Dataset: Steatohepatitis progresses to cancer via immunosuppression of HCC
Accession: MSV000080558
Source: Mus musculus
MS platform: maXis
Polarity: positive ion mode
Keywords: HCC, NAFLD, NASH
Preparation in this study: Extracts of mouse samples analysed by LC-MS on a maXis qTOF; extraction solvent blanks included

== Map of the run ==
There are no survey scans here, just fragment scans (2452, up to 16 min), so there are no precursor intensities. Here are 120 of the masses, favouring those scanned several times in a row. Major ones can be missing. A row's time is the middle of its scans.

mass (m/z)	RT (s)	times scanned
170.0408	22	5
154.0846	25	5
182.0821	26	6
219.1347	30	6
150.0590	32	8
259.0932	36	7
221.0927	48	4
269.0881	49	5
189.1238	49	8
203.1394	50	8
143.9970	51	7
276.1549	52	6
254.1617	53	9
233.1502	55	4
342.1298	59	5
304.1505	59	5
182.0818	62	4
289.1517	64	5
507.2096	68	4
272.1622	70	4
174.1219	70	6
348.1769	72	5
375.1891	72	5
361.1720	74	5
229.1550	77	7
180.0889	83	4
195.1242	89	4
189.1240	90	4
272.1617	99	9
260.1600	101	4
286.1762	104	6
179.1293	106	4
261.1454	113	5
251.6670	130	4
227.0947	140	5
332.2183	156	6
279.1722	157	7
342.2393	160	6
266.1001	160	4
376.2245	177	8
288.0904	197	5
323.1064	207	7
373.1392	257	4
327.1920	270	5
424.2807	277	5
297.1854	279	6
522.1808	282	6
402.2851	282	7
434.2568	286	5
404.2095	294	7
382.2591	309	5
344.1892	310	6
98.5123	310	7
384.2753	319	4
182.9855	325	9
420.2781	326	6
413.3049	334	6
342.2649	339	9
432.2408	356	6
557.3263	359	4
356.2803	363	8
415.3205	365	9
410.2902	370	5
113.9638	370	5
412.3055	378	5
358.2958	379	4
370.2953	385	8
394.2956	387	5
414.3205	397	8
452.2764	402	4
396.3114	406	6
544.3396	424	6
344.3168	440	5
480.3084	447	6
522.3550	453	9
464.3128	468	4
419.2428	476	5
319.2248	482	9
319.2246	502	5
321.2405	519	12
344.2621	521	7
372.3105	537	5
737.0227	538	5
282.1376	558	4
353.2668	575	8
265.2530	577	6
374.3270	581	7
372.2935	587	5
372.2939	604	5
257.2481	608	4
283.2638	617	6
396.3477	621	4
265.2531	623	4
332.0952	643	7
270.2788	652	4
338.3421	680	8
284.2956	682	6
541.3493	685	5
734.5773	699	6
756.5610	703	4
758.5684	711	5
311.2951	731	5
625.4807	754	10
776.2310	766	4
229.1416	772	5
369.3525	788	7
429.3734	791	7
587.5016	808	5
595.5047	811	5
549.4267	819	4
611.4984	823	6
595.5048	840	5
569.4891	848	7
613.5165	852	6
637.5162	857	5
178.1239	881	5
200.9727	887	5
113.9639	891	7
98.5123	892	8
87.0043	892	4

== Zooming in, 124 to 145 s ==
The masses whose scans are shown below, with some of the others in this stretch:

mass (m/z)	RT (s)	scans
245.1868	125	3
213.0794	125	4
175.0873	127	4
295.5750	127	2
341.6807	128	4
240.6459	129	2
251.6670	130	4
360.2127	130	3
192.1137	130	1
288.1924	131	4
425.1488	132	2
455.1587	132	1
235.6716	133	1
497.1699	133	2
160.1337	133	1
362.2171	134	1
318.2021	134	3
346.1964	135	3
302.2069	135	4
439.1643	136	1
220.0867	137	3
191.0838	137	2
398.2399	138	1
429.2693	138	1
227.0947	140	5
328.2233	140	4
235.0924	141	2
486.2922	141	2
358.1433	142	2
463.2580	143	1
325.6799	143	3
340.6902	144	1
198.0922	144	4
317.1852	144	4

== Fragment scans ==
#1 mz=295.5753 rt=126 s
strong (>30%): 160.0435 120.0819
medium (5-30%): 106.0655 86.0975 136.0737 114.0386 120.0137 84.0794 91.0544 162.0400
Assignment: Low-mass fragments fit 86.0975 C5H12N+, 84.0794 C5H10N+. Commonly read as 86.0975 (leucine or isoleucine immonium), though other structures fit. Formula: undetermined. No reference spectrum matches.

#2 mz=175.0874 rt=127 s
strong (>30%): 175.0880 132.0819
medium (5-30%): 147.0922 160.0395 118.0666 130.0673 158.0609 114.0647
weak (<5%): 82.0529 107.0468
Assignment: Likely formula C10H10N2O ([M+H]+, ion C10H11N2O+). A better scan would help confirm this.
Peak formulas, by exact mass:
175.0880 C10H11N2O+ (precursor)
158.0609 C10H8NO+ (loss of NH3)
147.0922 C9H11N2+ (loss of CO)
132.0819 C9H10N+ (loss of HNCO)
118.0666 C8H8N+ (loss of C2H3NO)

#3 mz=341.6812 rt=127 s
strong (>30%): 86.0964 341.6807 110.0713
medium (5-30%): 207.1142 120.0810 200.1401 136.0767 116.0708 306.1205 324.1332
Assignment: Low-mass fragments fit 116.0708 C5H10NO2+, 86.0964 C5H12N+. Commonly read as 86.0964 (leucine or isoleucine immonium), though other structures fit. Formula: undetermined. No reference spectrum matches.

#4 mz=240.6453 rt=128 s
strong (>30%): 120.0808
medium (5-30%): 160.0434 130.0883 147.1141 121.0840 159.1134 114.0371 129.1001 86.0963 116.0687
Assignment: Formula: undetermined. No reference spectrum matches.

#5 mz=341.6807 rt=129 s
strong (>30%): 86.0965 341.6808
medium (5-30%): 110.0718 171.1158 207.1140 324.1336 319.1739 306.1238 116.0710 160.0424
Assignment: Low-mass fragments fit 116.0710 C5H10NO2+, 86.0965 C5H12N+. Commonly read as 86.0965 (leucine or isoleucine immonium), though other structures fit. Formula: undetermined. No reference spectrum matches.

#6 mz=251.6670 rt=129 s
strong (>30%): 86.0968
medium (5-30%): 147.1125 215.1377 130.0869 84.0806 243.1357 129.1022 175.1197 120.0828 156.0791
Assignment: Formula: undetermined. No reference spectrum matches.

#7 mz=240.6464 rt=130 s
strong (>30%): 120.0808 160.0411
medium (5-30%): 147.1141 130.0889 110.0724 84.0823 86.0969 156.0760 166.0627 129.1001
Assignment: Formula: undetermined. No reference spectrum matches.

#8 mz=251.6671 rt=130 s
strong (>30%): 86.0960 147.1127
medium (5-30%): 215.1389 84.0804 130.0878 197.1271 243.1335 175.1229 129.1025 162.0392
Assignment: Formula: undetermined. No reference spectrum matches.

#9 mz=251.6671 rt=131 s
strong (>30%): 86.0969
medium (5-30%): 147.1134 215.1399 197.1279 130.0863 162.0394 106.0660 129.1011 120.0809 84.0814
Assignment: Formula: undetermined. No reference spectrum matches.

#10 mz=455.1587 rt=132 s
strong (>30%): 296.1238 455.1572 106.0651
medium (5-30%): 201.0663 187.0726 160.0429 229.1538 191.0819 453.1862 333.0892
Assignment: Formula: undetermined. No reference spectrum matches.

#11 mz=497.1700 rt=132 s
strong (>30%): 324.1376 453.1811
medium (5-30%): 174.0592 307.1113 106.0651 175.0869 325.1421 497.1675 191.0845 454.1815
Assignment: Likely formula C21H28N4O8S ([M+H]+, ion C21H29N4O8S+).
Peak formulas, by exact mass:
497.1675 C21H29N4O8S+ (precursor)
453.1811 C20H29N4O6S+ (loss of CO2)
175.0869 C10H11N2O+
174.0592 C7H12NO2S+
106.0651 C7H8N+
Chance of each structure for C21H28N4O8S [M+H]+:
CC1(C)SC(C(NC(=O)C(NC(=O)CCC(N)C(=O)O)c2ccccc2)C(=O)O)NC1C(=O)O (in silico) (15%)
something else (85%)

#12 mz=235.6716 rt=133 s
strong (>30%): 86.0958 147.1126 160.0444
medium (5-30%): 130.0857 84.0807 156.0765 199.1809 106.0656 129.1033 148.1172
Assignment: Formula: undetermined. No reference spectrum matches.

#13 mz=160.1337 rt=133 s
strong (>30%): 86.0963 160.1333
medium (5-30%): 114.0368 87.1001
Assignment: Composition C8H18NO2+; not identified further. A better scan would help confirm this.
Peak formulas, by exact mass:
160.1333 C8H18NO2+ (precursor)
86.0963 C5H12N+ (loss of C3H6O2)

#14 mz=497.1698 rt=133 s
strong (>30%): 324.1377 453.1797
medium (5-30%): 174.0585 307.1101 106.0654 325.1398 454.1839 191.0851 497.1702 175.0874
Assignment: Likely formula C21H28N4O8S ([M+H]+, ion C21H29N4O8S+). Likely class: Carboxylic acids and derivatives.
Peak formulas, by exact mass:
497.1702 C21H29N4O8S+ (precursor)
453.1797 C20H29N4O6S+ (loss of CO2)
175.0874 C10H11N2O+
174.0585 C7H12NO2S+
106.0654 C7H8N+
Chance of each structure for C21H28N4O8S [M+H]+:
CC1(C)SC(C(NC(=O)C(NC(=O)CCC(N)C(=O)O)c2ccccc2)C(=O)O)NC1C(=O)O (in silico) (15%)
something else (85%)

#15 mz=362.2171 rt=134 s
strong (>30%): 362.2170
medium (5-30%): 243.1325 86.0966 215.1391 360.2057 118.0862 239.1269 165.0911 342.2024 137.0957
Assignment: Low-mass fragments fit 118.0862 C5H12NO2+, 86.0966 C5H12N+. Commonly read as 86.0966 (leucine or isoleucine immonium), though other structures fit. Formula: undetermined. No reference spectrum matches.

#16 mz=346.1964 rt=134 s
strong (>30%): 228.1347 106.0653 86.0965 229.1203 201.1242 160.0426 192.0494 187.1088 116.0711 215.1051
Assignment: Tentative composition C15H28N3O6+.
Peak formulas, by exact mass:
229.1203 C10H17N2O4+ (loss of C5H11NO2)
228.1347 C10H18N3O3+ (loss of C5H10O3)
201.1242 C9H17N2O3+ (loss of C6H11NO3)
192.0494 C6H10NO6+ (loss of C9H18N2)
187.1088 C8H15N2O3+ (loss of C7H13NO3)
116.0711 C5H10NO2+
106.0653 C7H8N+
86.0965 C5H12N+
Chance of each structure for C15H27N3O6 [M+H]+:
Leu-Asp-Val, CC(C)CC(N)C(=O)NC(CC(=O)O)C(=O)NC(C(=O)O)C(C)C (21%)
Ile-Asp-Val, CCC(C)C(N)C(=O)NC(CC(=O)O)C(=O)NC(C(=O)O)C(C)C (8%)
Asp-Leu-Val, CC(C)CC(NC(=O)C(N)CC(=O)O)C(=O)NC(C(=O)O)C(C)C (5%)
Asp-Ile-Val, CCC(C)C(NC(=O)C(N)CC(=O)O)C(=O)NC(C(=O)O)C(C)C (4%)
something else (62%)

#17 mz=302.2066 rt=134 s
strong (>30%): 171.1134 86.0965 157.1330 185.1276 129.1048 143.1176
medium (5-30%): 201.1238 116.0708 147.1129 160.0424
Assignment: Likely formula C14H27N3O4 ([M+H]+, ion C14H28N3O4+).
Peak formulas, by exact mass:
201.1238 C9H17N2O3+ (loss of C5H11NO)
185.1276 C9H17N2O2+ (loss of C5H11NO2)
171.1134 C8H15N2O2+ (loss of C6H13NO2)
157.1330 C8H17N2O+ (loss of C6H11NO3)
147.1129 C6H15N2O2+ (loss of C8H13NO2)
143.1176 C7H15N2O+ (loss of C7H13NO3)
116.0708 C5H10NO2+ (loss of C9H18N2O2)
86.0965 C5H12N+
Chance of each structure for C14H27N3O4 [M+H]+:
Ala-Ile-Val, CCC(C)C(NC(=O)C(C)N)C(=O)NC(C(=O)O)C(C)C (6%)
Ala-Leu-Val, CC(C)CC(NC(=O)C(C)N)C(=O)NC(C(=O)O)C(C)C (4%)
something else (90%)

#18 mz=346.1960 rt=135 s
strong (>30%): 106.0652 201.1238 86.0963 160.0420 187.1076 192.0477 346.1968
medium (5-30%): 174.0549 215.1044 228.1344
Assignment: Likely formula C15H27N3O6 ([M+H]+, ion C15H28N3O6+). A better scan would help confirm this.
Peak formulas, by exact mass:
346.1968 C15H28N3O6+ (precursor)
228.1344 C10H18N3O3+ (loss of C5H10O3)
215.1044 C9H15N2O4+ (loss of C6H13NO2)
201.1238 C9H17N2O3+ (loss of C6H11NO3)
187.1076 C8H15N2O3+ (loss of C7H13NO3)
174.0549 C10H8NO2+
106.0652 C7H8N+
86.0963 C5H12N+

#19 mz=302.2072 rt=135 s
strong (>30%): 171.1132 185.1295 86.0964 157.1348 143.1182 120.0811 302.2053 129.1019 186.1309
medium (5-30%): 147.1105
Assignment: Likely formula C14H27N3O4 ([M+H]+, ion C14H28N3O4+).
Peak formulas, by exact mass:
302.2053 C14H28N3O4+ (precursor)
185.1295 C9H17N2O2+ (loss of C5H11NO2)
171.1132 C8H15N2O2+ (loss of C6H13NO2)
157.1348 C8H17N2O+ (loss of C6H11NO3)
143.1182 C7H15N2O+ (loss of C7H13NO3)
129.1019 C6H13N2O+ (loss of C8H15NO3)
120.0811 C8H10N+
86.0964 C5H12N+
Chance of each structure for C14H27N3O4 [M+H]+:
Ala-Ile-Val, CCC(C)C(NC(=O)C(C)N)C(=O)NC(C(=O)O)C(C)C (6%)
Ala-Leu-Val, CC(C)CC(NC(=O)C(C)N)C(=O)NC(C(=O)O)C(C)C (4%)
something else (90%)

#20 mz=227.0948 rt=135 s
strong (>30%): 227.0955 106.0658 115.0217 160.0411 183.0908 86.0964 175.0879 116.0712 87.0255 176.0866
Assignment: Low-mass fragments fit 106.0658 C7H8N+, 86.0964 C5H12N+. Commonly read as 86.0964 (leucine or isoleucine immonium), though other structures fit. Formula: undetermined. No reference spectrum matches.

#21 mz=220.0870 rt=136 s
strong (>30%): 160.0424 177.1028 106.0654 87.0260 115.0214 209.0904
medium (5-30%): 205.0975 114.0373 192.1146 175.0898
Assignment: Formula: undetermined. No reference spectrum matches.

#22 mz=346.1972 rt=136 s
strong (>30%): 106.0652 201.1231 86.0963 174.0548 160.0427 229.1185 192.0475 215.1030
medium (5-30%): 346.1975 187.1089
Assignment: Tentative composition C15H28N3O6+. A better scan would help confirm this.
Peak formulas, by exact mass:
229.1185 C10H17N2O4+ (loss of C5H11NO2)
215.1030 C9H15N2O4+ (loss of C6H13NO2)
201.1231 C9H17N2O3+ (loss of C6H11NO3)
187.1089 C8H15N2O3+ (loss of C7H13NO3)
174.0548 C10H8NO2+
106.0652 C7H8N+
86.0963 C5H12N+
Chance of each structure for C15H27N3O6 [M+H]+:
Leu-Asp-Val, CC(C)CC(N)C(=O)NC(CC(=O)O)C(=O)NC(C(=O)O)C(C)C (11%)
Ile-Asp-Val, CCC(C)C(N)C(=O)NC(CC(=O)O)C(=O)NC(C(=O)O)C(C)C (6%)
Asp-Ile-Val, CCC(C)C(NC(=O)C(N)CC(=O)O)C(=O)NC(C(=O)O)C(C)C (4%)
Val-Asp-Ile, CCC(C)C(NC(=O)C(CC(=O)O)NC(=O)C(N)C(C)C)C(=O)O (4%)
Asp-Leu-Val, CC(C)CC(NC(=O)C(N)CC(=O)O)C(=O)NC(C(=O)O)C(C)C (4%)
something else (71%)

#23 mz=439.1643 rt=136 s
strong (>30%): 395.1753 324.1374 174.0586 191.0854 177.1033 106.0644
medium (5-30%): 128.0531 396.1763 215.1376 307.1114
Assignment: Likely formula C19H26N4O6S ([M+H]+, ion C19H27N4O6S+).
Peak formulas, by exact mass:
395.1753 C18H27N4O4S+ (loss of CO2)
307.1114 C15H19N2O3S+ (loss of C4H8N2O3)
215.1376 C10H19N2O3+
177.1033 C10H13N2O+
174.0586 C7H12NO2S+
128.0531 C6H10NS+
106.0644 C7H8N+

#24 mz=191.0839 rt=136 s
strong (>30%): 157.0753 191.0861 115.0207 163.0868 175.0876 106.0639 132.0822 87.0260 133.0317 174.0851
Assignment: Tentative composition C15H11+. Possibly formed in the source. Much of the strong signal is not assigned to this ion.

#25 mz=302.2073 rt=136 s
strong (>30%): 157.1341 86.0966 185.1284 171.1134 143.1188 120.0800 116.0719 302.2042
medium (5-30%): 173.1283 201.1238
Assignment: Likely formula C14H27N3O4 ([M+H]+, ion C14H28N3O4+).
Peak formulas, by exact mass:
302.2042 C14H28N3O4+ (precursor)
201.1238 C9H17N2O3+ (loss of C5H11NO)
185.1284 C9H17N2O2+ (loss of C5H11NO2)
173.1283 C8H17N2O2+ (loss of C6H11NO2)
171.1134 C8H15N2O2+ (loss of C6H13NO2)
157.1341 C8H17N2O+ (loss of C6H11NO3)
143.1188 C7H15N2O+ (loss of C7H13NO3)
120.0800 C8H10N+
116.0719 C5H10NO2+ (loss of C9H18N2O2)
86.0966 C5H12N+
Chance of each structure for C14H27N3O4 [M+H]+:
Ala-Ile-Val, CCC(C)C(NC(=O)C(C)N)C(=O)NC(C(=O)O)C(C)C (6%)
Ala-Leu-Val, CC(C)CC(NC(=O)C(C)N)C(=O)NC(C(=O)O)C(C)C (4%)
something else (90%)

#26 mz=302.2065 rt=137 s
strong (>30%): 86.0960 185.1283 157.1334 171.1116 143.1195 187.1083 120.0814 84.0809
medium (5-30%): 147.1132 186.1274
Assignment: Likely formula C14H27N3O4 ([M+H]+, ion C14H28N3O4+).
Peak formulas, by exact mass:
187.1083 C8H15N2O3+ (loss of C6H13NO)
186.1274 C13H16N+
185.1283 C9H17N2O2+ (loss of C5H11NO2)
171.1116 C8H15N2O2+ (loss of C6H13NO2)
157.1334 C8H17N2O+ (loss of C6H11NO3)
147.1132 C6H15N2O2+ (loss of C8H13NO2)
143.1195 C7H15N2O+ (loss of C7H13NO3)
120.0814 C8H10N+
86.0960 C5H12N+
84.0809 C5H10N+
Chance of each structure for C14H27N3O4 [M+H]+:
Ala-Ile-Val, CCC(C)C(NC(=O)C(C)N)C(=O)NC(C(=O)O)C(C)C (6%)
Ala-Leu-Val, CC(C)CC(NC(=O)C(C)N)C(=O)NC(C(=O)O)C(C)C (4%)
something else (90%)

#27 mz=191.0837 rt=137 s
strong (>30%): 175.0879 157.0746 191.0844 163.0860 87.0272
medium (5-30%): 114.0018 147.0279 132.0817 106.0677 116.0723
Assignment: Formula: undetermined. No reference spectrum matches.

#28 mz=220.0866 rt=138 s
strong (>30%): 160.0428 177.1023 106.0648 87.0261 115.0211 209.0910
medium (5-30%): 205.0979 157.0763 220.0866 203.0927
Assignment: Formula: undetermined. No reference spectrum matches.

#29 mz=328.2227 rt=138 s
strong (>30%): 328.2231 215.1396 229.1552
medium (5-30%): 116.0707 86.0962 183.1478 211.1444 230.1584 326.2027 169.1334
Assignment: Likely formula C16H29N3O4 ([M+H]+, ion C16H30N3O4+).
Peak formulas, by exact mass:
328.2231 C16H30N3O4+ (precursor)
229.1552 C11H21N2O3+ (loss of C5H9NO)
215.1396 C10H19N2O3+ (loss of C6H11NO)
211.1444 C11H19N2O2+ (loss of C5H11NO2)
183.1478 C10H19N2O+ (loss of C6H11NO3)
169.1334 C9H17N2O+ (loss of C7H13NO3)
116.0707 C5H10NO2+
86.0962 C5H12N+
Chance of each structure for C16H29N3O4 [M+H]+:
CCC(C)C(NC(=O)C1CCCN1C(=O)C(N)C(C)C)C(=O)O (24%)
Diprotin B, CC(C)CC(NC(=O)C1CCCN1C(=O)C(N)C(C)C)C(=O)O (17%)
Ile-Pro-Val, CCC(C)C(N)C(=O)N1CCCC1C(=O)NC(C(=O)O)C(C)C (7%)
something else (52%)

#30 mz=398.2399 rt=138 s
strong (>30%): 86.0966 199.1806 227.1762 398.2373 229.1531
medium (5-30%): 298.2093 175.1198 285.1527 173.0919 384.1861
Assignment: Low-mass fragments fit 86.0966 C5H12N+. Commonly read as 86.0966 (leucine or isoleucine immonium), though other structures fit. Formula: undetermined. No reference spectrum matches.

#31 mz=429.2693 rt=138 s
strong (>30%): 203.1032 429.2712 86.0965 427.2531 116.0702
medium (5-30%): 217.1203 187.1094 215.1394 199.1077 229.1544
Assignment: Likely formula C20H36N4O6 ([M+H]+, ion C20H37N4O6+). A better scan would help confirm this.
Peak formulas, by exact mass:
429.2712 C20H37N4O6+ (precursor)
229.1544 C11H21N2O3+
215.1394 C10H19N2O3+
203.1032 C8H15N2O4+
199.1077 C9H15N2O3+
187.1094 C8H15N2O3+
116.0702 C5H10NO2+
86.0965 C5H12N+

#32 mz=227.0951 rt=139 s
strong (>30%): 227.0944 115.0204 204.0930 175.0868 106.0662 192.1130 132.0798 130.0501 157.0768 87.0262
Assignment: Formula: undetermined. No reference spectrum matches.

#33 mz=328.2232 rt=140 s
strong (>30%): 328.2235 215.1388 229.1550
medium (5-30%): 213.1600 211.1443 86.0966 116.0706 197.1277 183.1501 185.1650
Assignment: Tentatively Ile-Pro-Val, CCC(C)C(N)C(=O)N1CCCC1C(=O)NC(C(=O)O)C(C)C or a related isomer (C16H29N3O4, [M+H]+).
Peak formulas, by exact mass:
328.2235 C16H30N3O4+ (precursor)
229.1550 C11H21N2O3+ (loss of C5H9NO)
215.1388 C10H19N2O3+ (loss of C6H11NO)
213.1600 C11H21N2O2+ (loss of C5H9NO2)
211.1443 C11H19N2O2+ (loss of C5H11NO2)
197.1277 C10H17N2O2+ (loss of C6H13NO2)
185.1650 C10H21N2O+ (loss of C6H9NO3)
183.1501 C10H19N2O+ (loss of C6H11NO3)
116.0706 C5H10NO2+
86.0966 C5H12N+
Chance of each structure for C16H29N3O4 [M+H]+:
Ile-Pro-Val, CCC(C)C(N)C(=O)N1CCCC1C(=O)NC(C(=O)O)C(C)C (14%)
Leu-Pro-Val, CC(C)CC(N)C(=O)N1CCCC1C(=O)NC(C(=O)O)C(C)C (6%)
Leu-Val-Pro, CC(C)CC(N)C(=O)NC(C(=O)N1CCCC1C(=O)O)C(C)C (3%)
something else (77%)

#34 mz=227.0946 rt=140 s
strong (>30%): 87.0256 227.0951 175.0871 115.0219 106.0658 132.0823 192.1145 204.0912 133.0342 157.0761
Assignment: Low-mass fragments fit 106.0658 C7H8N+. Formula: undetermined. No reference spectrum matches.

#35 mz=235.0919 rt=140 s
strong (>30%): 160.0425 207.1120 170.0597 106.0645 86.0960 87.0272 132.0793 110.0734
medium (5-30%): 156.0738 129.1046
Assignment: Formula: undetermined. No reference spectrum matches.

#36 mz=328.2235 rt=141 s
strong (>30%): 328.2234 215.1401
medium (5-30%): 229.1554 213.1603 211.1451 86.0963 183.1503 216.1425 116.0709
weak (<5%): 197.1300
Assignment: Tentatively Ile-Pro-Val, CCC(C)C(N)C(=O)N1CCCC1C(=O)NC(C(=O)O)C(C)C or a related isomer (C16H29N3O4, [M+H]+).
Peak formulas, by exact mass:
328.2234 C16H30N3O4+ (precursor)
229.1554 C11H21N2O3+ (loss of C5H9NO)
215.1401 C10H19N2O3+ (loss of C6H11NO)
213.1603 C11H21N2O2+ (loss of C5H9NO2)
211.1451 C11H19N2O2+ (loss of C5H11NO2)
197.1300 C10H17N2O2+ (loss of C6H13NO2)
183.1503 C10H19N2O+ (loss of C6H11NO3)
116.0709 C5H10NO2+
86.0963 C5H12N+
Chance of each structure for C16H29N3O4 [M+H]+:
Ile-Pro-Val, CCC(C)C(N)C(=O)N1CCCC1C(=O)NC(C(=O)O)C(C)C (14%)
Leu-Pro-Val, CC(C)CC(N)C(=O)N1CCCC1C(=O)NC(C(=O)O)C(C)C (6%)
Leu-Val-Pro, CC(C)CC(N)C(=O)NC(C(=O)N1CCCC1C(=O)O)C(C)C (3%)
something else (77%)

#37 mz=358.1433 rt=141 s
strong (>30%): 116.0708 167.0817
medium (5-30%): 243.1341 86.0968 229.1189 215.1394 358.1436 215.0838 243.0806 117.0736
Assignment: Likely formula C15H23N3O5S ([M+H]+, ion C15H24N3O5S+).
Peak formulas, by exact mass:
358.1436 C15H24N3O5S+ (precursor)
243.1341 C11H19N2O4+ (loss of C4H5NOS)
243.0806 C10H15N2O3S+ (loss of C5H9NO2)
229.1189 C10H17N2O4+ (loss of C5H7NOS)
215.1394 C10H19N2O3+ (loss of C5H5NO2S)
167.0817 C8H11N2O2+ (loss of C7H13NO3S)
116.0708 C5H10NO2+
86.0968 C5H12N+
Chance of each structure:
CSCCC(NC(=O)C1CCC(=O)N1)C(=O)N1CCCC1C(=O)O as [M+H]+ (in silico) (21%)
Glu-Met-Pro, CSCCC(NC(=O)C(N)CCC(=O)O)C(=O)N1CCCC1C(=O)O as [M+H-H2O]+ (5%)
something else (74%)

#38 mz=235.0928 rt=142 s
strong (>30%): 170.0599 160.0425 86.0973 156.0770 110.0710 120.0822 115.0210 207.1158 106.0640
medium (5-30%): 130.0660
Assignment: Low-mass fragments fit 130.0660 C9H8N+. Commonly read as 130.0660 (indole methylene), though other structures fit. Formula: undetermined. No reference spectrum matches.

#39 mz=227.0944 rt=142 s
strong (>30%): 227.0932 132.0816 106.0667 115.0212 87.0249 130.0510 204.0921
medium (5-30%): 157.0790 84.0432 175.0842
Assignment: Low-mass fragments fit 132.0816 C9H10N+. Formula: undetermined. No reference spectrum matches.

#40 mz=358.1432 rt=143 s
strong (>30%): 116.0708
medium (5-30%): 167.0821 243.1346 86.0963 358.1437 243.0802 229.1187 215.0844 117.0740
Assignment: Likely formula C15H23N3O5S ([M+H]+, ion C15H24N3O5S+).
Peak formulas, by exact mass:
358.1437 C15H24N3O5S+ (precursor)
243.1346 C11H19N2O4+ (loss of C4H5NOS)
243.0802 C10H15N2O3S+ (loss of C5H9NO2)
229.1187 C10H17N2O4+ (loss of C5H7NOS)
215.0844 C9H15N2O2S+ (loss of C6H9NO3)
167.0821 C8H11N2O2+ (loss of C7H13NO3S)
116.0708 C5H10NO2+
86.0963 C5H12N+
Chance of each structure:
CSCCC(NC(=O)C1CCC(=O)N1)C(=O)N1CCCC1C(=O)O as [M+H]+ (in silico) (21%)
Glu-Met-Pro, CSCCC(NC(=O)C(N)CCC(=O)O)C(=O)N1CCCC1C(=O)O as [M+H-H2O]+ (5%)
something else (74%)

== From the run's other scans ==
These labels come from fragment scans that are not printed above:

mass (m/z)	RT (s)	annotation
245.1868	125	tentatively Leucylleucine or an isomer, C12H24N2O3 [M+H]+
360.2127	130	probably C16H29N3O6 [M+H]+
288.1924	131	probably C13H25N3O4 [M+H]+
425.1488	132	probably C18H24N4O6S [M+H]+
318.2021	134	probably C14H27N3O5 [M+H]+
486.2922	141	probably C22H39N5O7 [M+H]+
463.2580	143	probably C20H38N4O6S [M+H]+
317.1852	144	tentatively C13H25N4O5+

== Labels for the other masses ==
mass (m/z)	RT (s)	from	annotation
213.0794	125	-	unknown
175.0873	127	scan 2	probably C10H10N2O [M+H]+
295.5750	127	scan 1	unknown
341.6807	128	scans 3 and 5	unknown
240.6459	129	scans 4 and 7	unknown
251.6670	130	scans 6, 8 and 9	unknown
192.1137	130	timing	probably [M+NH4]+ of the molecule that gives 175.0873 (C10H10N2O)
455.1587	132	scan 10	unknown
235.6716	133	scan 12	unknown
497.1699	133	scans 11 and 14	probably C21H28N4O8S [M+H]+
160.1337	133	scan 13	probably C8H18NO2+
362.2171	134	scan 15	unknown
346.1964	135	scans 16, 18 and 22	probably C15H27N3O6 [M+H]+
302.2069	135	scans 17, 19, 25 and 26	probably C14H27N3O4 [M+H]+
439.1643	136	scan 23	probably C19H26N4O6S [M+H]+
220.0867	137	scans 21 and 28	unknown
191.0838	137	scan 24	tentatively C15H11+ (the spectrum may be mixed)
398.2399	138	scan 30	unknown
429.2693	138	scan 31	probably C20H36N4O6 [M+H]+
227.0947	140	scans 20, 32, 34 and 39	unknown
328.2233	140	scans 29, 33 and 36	tentatively Ile-Pro-Val or an isomer, C16H29N3O4 [M+H]+
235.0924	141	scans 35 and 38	unknown
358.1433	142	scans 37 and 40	probably C15H23N3O5S [M+H]+
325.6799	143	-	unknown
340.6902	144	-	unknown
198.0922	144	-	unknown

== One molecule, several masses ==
- At 127 s, 2 masses probably come from one molecule, C10H10N2O: 175.0873 [M+H]+ and 192.1137 [M+NH4]+.